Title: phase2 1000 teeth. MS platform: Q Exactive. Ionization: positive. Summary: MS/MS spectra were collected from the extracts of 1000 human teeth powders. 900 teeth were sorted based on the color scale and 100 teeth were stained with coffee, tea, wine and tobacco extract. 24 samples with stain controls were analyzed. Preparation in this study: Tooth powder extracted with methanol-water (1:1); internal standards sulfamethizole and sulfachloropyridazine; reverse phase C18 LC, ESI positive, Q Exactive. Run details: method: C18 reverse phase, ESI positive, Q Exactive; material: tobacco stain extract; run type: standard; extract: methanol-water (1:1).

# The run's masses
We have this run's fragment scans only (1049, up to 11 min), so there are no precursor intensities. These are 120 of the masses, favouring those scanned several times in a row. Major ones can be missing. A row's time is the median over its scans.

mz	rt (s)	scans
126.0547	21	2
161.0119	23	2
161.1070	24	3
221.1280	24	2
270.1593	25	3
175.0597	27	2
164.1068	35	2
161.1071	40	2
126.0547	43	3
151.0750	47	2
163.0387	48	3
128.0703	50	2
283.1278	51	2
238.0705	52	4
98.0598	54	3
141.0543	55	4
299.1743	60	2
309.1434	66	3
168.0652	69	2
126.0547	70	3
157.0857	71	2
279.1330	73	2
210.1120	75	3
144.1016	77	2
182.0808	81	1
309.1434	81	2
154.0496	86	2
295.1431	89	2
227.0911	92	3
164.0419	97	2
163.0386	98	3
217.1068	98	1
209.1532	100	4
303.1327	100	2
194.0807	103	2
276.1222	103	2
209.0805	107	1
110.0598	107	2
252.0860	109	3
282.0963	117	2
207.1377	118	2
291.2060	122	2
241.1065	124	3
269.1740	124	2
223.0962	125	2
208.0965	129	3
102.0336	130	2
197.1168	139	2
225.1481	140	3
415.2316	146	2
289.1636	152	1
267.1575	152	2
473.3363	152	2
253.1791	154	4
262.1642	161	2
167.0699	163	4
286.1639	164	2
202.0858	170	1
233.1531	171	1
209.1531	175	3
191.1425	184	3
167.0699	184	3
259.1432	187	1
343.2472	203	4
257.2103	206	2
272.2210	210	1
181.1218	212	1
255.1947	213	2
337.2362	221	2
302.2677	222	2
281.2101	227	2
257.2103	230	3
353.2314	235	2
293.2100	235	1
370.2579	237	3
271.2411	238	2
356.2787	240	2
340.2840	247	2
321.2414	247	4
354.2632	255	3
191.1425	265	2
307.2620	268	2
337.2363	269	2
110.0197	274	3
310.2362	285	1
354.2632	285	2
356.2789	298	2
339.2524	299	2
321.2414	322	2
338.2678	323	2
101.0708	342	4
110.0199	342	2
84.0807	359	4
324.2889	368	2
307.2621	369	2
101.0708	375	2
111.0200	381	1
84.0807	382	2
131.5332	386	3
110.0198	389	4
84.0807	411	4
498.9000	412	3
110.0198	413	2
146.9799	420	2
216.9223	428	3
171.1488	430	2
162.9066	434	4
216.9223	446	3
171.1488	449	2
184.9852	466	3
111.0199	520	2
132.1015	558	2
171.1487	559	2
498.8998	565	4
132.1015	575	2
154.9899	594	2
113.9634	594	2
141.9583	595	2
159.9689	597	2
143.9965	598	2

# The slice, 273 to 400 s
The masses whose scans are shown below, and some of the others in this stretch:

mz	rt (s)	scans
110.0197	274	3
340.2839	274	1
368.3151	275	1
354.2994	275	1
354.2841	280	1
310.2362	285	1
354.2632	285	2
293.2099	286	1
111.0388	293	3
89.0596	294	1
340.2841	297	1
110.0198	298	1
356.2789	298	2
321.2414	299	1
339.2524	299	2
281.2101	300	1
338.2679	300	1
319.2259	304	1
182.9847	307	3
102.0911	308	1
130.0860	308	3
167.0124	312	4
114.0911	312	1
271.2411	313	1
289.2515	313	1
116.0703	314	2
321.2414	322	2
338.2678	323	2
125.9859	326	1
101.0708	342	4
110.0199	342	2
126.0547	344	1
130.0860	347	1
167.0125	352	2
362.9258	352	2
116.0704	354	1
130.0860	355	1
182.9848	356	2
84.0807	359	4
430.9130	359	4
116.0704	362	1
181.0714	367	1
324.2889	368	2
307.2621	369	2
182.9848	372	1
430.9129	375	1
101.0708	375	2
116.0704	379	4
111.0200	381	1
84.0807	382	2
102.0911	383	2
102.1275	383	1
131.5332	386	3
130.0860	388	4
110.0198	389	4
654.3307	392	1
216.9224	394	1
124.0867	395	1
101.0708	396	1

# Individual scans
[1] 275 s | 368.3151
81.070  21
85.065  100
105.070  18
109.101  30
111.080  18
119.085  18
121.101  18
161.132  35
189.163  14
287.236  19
Best ion formula, uncertain: C22H42NO3+. The call may need more than this one scan. (p = 0.60).
Peak formulas, by exact mass: m/z 81.070 C6H9+ | m/z 85.065 C5H9O+ | m/z 105.070 C8H9+ | m/z 109.101 C8H13+ | m/z 111.080 C7H11O+ | m/z 119.085 C9H11+ | m/z 121.101 C9H13+ | m/z 161.132 C12H17+ | m/z 189.163 C14H21+ | m/z 287.236 C20H31O+

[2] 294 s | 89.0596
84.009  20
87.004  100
Best ion formula, uncertain: C4H9O2+. Possibly formed in the source.

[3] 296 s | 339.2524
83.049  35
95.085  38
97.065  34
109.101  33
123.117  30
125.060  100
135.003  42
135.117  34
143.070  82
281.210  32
Ion C20H35O4+, likely [M+H]+ of C20H34O4; structure open. (p = 0.75).
Peak formulas, by exact mass: m/z 83.049 C5H7O+ | m/z 95.085 C7H11+ | m/z 97.065 C6H9O+ | m/z 109.101 C8H13+ | m/z 123.117 C9H15+ | m/z 125.060 C7H9O2+ | m/z 135.117 C10H15+ | m/z 143.070 C7H11O3+ | m/z 281.210 C17H29O3+

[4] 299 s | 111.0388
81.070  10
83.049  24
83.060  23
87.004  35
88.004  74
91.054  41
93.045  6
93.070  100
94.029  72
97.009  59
Unassigned.

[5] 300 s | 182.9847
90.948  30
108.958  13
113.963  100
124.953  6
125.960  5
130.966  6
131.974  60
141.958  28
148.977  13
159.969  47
Likely iron adduct ion: FeC5H7N2O2+. (p = 0.91)

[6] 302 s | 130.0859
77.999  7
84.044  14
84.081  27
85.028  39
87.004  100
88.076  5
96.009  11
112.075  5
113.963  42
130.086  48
Ion formula C6H12NO2+; adduct and structure open. Some main peaks are unassigned, so the spectrum may be mixed.

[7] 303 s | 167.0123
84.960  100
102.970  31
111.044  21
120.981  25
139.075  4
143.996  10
Likely calcium adduct ion: CaC5H7N2O2+. (p = 0.71)

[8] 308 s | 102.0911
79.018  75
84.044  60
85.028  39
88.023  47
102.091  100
Ion formula C5H12NO+; adduct and structure open.

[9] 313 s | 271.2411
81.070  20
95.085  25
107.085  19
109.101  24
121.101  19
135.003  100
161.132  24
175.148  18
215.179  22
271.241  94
Ion formula C20H31+; adduct and structure open. (p = 1.00).
Peak formulas, by exact mass: m/z 81.070 C6H9+ | m/z 95.085 C7H11+ | m/z 107.085 C8H11+ | m/z 109.101 C8H13+ | m/z 121.101 C9H13+ | m/z 161.132 C12H17+ | m/z 175.148 C13H19+ | m/z 215.179 C16H23+ | m/z 271.241 C20H31+ precursor

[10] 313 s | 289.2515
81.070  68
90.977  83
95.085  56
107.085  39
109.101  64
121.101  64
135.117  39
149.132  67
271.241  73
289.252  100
Ion formula C20H33O+; adduct and structure open. (p = 1.00).
Peak formulas, by exact mass: m/z 81.070 C6H9+ | m/z 95.085 C7H11+ | m/z 107.085 C8H11+ | m/z 109.101 C8H13+ | m/z 121.101 C9H13+ | m/z 135.117 C10H15+ | m/z 149.132 C11H17+ | m/z 271.241 C20H31+ | m/z 289.252 C20H33O+ precursor

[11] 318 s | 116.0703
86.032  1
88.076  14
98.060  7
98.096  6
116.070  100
Ion C5H10NO2+, likely [M+H]+ of C5H9NO2; structure open. (p = 0.89).
Peak formulas, by exact mass: m/z 88.076 C4H10NO+ | m/z 98.060 C5H8NO+ | m/z 116.070 C5H10NO2+ precursor
Possible structures for C5H9NO2 [M+H]+ (probability): 3-hydroxypiperidin-2-one, O=C1NCCCC1O: 0.06 | 3-hydroxy-1,3-dimethylazetidin-2-one, CN1CC(C)(O)C1=O: 0.05 | none of these: 0.89

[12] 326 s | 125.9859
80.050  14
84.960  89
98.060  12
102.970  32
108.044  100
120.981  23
Likely calcium adduct ion: CaC3H4NO2+. (p = 0.65)

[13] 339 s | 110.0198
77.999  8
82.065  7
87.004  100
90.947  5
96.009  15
Reads as inorganic or metal-containing ion. A better scan would help confirm this. (p = 0.90)

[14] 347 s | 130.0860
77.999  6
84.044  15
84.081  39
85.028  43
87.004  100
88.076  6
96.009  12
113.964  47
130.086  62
Ion formula C6H12NO2+; adduct and structure open.

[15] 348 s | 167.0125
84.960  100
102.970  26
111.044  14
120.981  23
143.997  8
Reads as inorganic or metal-containing ion. (p = 0.80)

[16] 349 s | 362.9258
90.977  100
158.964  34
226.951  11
Reads as salt cluster ion. (p = 0.94)

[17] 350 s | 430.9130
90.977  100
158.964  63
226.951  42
Reads as salt cluster ion. (p = 0.84)

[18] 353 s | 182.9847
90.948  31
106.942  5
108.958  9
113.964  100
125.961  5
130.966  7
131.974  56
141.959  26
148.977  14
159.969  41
Likely iron adduct ion: FeC5H7N2O2+. (p = 0.91)

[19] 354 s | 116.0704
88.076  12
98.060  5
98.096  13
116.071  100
Ion C5H10NO2+, likely [M+H]+ of C5H9NO2; structure open. (p = 0.89).
Peak formulas, by exact mass: m/z 88.076 C4H10NO+ | m/z 98.060 C5H8NO+ | m/z 116.071 C5H10NO2+ precursor
Possible structures for C5H9NO2 [M+H]+ (probability): 3-hydroxy-1,3-dimethylazetidin-2-one, CN1CC(C)(O)C1=O: 0.12 | 5,5-dimethyl-1,3-oxazolidin-4-one, CC1(C)OCNC1=O: 0.04 | none of these: 0.84

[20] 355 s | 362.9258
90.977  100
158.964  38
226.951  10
Reads as salt cluster ion. (p = 0.94)

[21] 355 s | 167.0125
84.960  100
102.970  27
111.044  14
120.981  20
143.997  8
Reads as inorganic or metal-containing ion. (p = 0.80)

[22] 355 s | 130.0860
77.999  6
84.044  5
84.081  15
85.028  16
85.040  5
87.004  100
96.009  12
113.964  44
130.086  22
Ion C6H12NO2+, likely [M+H]+ of C6H11NO2; structure open. Some main peaks are unassigned, so the spectrum may be mixed.

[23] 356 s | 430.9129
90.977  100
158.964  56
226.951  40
Reads as salt cluster ion. (p = 0.84)

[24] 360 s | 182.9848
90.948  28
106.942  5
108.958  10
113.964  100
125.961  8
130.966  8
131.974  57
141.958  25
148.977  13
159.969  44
Likely iron adduct ion: FeC5H7N2O2+. (p = 0.91)

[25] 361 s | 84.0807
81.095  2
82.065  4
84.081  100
Ion formula C5H10N+; adduct and structure open. Possibly formed in the source.

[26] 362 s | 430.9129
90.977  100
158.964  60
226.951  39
Reads as salt cluster ion. (p = 0.84)

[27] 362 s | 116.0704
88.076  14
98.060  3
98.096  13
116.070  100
Ion C5H10NO2+, likely [M+H]+ of C5H9NO2; structure open. (p = 0.89).
Peak formulas, by exact mass: m/z 88.076 C4H10NO+ | m/z 98.060 C5H8NO+ | m/z 116.070 C5H10NO2+ precursor
Possible structures for C5H9NO2 [M+H]+ (probability): N-[(E)-2-hydroxybut-2-enyl]formamide, CC=C(O)CNC=O: 0.07 | N-Formylmorpholine, O=CN1CCOCC1: 0.04 | none of these: 0.89

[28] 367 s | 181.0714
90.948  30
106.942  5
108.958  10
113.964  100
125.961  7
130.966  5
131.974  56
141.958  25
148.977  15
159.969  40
Best ion formula, uncertain: C7H9N4O2+. The call may need more than this one scan. Some main peaks are unassigned, so the spectrum may be mixed.

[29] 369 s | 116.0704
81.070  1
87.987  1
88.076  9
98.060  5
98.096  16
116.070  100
Ion C5H10NO2+, likely [M+H]+ of C5H9NO2; structure open.

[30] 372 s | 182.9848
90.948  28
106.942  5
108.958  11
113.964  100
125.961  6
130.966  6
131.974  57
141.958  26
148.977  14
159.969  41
Likely iron adduct ion: FeC5H7N2O2+. (p = 0.91)

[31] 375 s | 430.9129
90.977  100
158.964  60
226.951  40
Reads as salt cluster ion. (p = 0.84)

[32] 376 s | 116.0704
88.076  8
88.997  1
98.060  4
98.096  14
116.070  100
Ion C5H10NO2+, likely [M+H]+ of C5H9NO2; structure open.

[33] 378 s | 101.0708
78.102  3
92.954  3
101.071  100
Best ion formula, uncertain: C4H9N2O+. A better scan would help confirm this.

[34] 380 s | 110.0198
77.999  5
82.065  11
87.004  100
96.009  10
Reads as inorganic or metal-containing ion. A better scan would help confirm this. (p = 0.90)

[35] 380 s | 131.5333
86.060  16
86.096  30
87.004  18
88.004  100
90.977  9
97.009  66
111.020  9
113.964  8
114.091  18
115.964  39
Not annotated.

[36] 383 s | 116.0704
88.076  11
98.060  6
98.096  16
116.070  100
Ion C5H10NO2+, likely [M+H]+ of C5H9NO2; structure open. (p = 0.89).
Peak formulas, by exact mass: m/z 88.076 C4H10NO+ | m/z 98.060 C5H8NO+ | m/z 116.070 C5H10NO2+ precursor
Possible structures for C5H9NO2 [M+H]+ (probability): 3-hydroxypiperidin-2-one, O=C1NCCCC1O: 0.12 | 3-hydroxy-1,3-dimethylazetidin-2-one, CN1CC(C)(O)C1=O: 0.07 | none of these: 0.81

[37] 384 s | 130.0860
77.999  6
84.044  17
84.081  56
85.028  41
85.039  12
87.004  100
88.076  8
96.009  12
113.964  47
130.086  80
Ion formula C6H12NO2+; adduct and structure open.

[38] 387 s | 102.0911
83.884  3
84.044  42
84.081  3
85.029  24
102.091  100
Best ion formula, uncertain: C5H12NO+.

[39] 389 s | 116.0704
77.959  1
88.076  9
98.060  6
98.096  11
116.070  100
Ion C5H10NO2+, likely [M+H]+ of C5H9NO2; structure open. (p = 0.89).
Peak formulas, by exact mass: m/z 88.076 C4H10NO+ | m/z 98.060 C5H8NO+ | m/z 116.070 C5H10NO2+ precursor
Possible structures for C5H9NO2 [M+H]+ (probability): 5,5-dimethyl-1,3-oxazolidin-4-one, CC1(C)OCNC1=O: 0.12 | 3-hydroxypiperidin-2-one, O=C1NCCCC1O: 0.09 | 3-Hydroxy-1-methylpyrrolidin-2-one, CN1CCC(O)C1=O: 0.05 | none of these: 0.74

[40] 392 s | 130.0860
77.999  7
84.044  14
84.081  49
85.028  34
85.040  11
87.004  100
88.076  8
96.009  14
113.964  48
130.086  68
Ion formula C6H12NO2+; adduct and structure open.

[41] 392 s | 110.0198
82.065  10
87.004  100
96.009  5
Reads as inorganic or metal-containing ion. A better scan would help confirm this. (p = 0.90)

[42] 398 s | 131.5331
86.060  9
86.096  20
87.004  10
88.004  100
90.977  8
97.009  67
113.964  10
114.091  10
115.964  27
No confident match or formula.

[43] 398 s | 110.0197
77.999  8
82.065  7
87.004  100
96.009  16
Reads as inorganic or metal-containing ion. (p = 0.92)

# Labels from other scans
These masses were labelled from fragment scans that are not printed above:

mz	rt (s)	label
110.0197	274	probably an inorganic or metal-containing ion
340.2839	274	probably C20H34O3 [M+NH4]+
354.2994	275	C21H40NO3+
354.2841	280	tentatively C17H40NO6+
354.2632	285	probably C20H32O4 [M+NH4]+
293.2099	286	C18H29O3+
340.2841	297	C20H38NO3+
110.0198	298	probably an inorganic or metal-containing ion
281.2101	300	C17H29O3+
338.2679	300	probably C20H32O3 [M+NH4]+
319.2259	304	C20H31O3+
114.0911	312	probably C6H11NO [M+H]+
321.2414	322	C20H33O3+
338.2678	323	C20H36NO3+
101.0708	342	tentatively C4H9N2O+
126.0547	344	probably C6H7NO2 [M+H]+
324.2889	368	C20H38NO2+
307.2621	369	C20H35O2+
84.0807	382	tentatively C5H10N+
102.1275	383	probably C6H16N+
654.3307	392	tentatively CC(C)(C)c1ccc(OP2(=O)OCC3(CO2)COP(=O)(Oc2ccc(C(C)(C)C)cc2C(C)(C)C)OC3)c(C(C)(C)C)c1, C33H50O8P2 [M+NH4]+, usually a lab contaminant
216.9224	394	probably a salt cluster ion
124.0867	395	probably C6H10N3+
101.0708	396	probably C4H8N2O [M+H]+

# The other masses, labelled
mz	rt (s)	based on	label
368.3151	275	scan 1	tentatively C22H42NO3+
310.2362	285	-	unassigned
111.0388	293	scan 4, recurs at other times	unassigned (perhaps background, or a peak's tail)
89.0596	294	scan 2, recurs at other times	tentatively C4H9O2+ (perhaps background, or a peak's tail)
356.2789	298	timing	probably [M+NH4]+ of the molecule that gives 339.2524 (C20H34O4)
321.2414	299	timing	probably [M+H-H2O]+ of the molecule that gives 339.2524 (C20H34O4)
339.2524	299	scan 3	probably C20H34O4 [M+H]+
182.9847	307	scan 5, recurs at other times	probably an iron adduct ion (perhaps background, or a peak's tail)
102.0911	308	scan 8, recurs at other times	probably C5H12NO+ (perhaps background, or a peak's tail)
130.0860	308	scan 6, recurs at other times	probably C6H12NO2+ (the spectrum may be mixed) (perhaps background, or a peak's tail)
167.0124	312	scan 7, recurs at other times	probably a calcium adduct ion (perhaps background, or a peak's tail)
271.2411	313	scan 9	C20H31+
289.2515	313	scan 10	C20H33O+
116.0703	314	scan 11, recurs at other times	probably C5H9NO2 [M+H]+ (perhaps background, or a peak's tail)
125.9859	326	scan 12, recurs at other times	probably a calcium adduct ion (perhaps background, or a peak's tail)
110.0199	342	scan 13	probably an inorganic or metal-containing ion
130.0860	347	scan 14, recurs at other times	probably C6H12NO2+ (perhaps background, or a peak's tail)
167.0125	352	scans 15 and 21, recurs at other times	probably an inorganic or metal-containing ion (perhaps background, or a peak's tail)
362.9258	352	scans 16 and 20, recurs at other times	probably a salt cluster ion (perhaps background, or a peak's tail)
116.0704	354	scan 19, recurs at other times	probably C5H9NO2 [M+H]+ (perhaps background, or a peak's tail)
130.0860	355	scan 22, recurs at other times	probably C6H11NO2 [M+H]+ (the spectrum may be mixed) (perhaps background, or a peak's tail)
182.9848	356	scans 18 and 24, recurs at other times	probably an iron adduct ion (perhaps background, or a peak's tail)
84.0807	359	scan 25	probably C5H10N+
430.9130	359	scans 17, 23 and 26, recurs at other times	probably a salt cluster ion (perhaps background, or a peak's tail)
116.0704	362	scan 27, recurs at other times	probably C5H9NO2 [M+H]+ (perhaps background, or a peak's tail)
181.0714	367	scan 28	tentatively C7H9N4O2+ (the spectrum may be mixed)
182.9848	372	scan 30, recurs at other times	probably an iron adduct ion (perhaps background, or a peak's tail)
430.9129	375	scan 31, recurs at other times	probably a salt cluster ion (perhaps background, or a peak's tail)
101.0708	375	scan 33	tentatively C4H9N2O+
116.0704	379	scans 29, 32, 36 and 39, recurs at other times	probably C5H9NO2 [M+H]+ (perhaps background, or a peak's tail)
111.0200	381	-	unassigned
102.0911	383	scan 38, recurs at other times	tentatively C5H12NO+ (perhaps background, or a peak's tail)
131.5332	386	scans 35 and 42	unassigned
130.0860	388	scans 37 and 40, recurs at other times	probably C6H12NO2+ (perhaps background, or a peak's tail)
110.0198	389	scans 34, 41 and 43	probably an inorganic or metal-containing ion

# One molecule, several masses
- At 299 s, 3 masses probably come from one molecule, C20H34O4: 339.2524 [M+H]+, 356.2789 [M+NH4]+ and 321.2414 [M+H-H2O]+.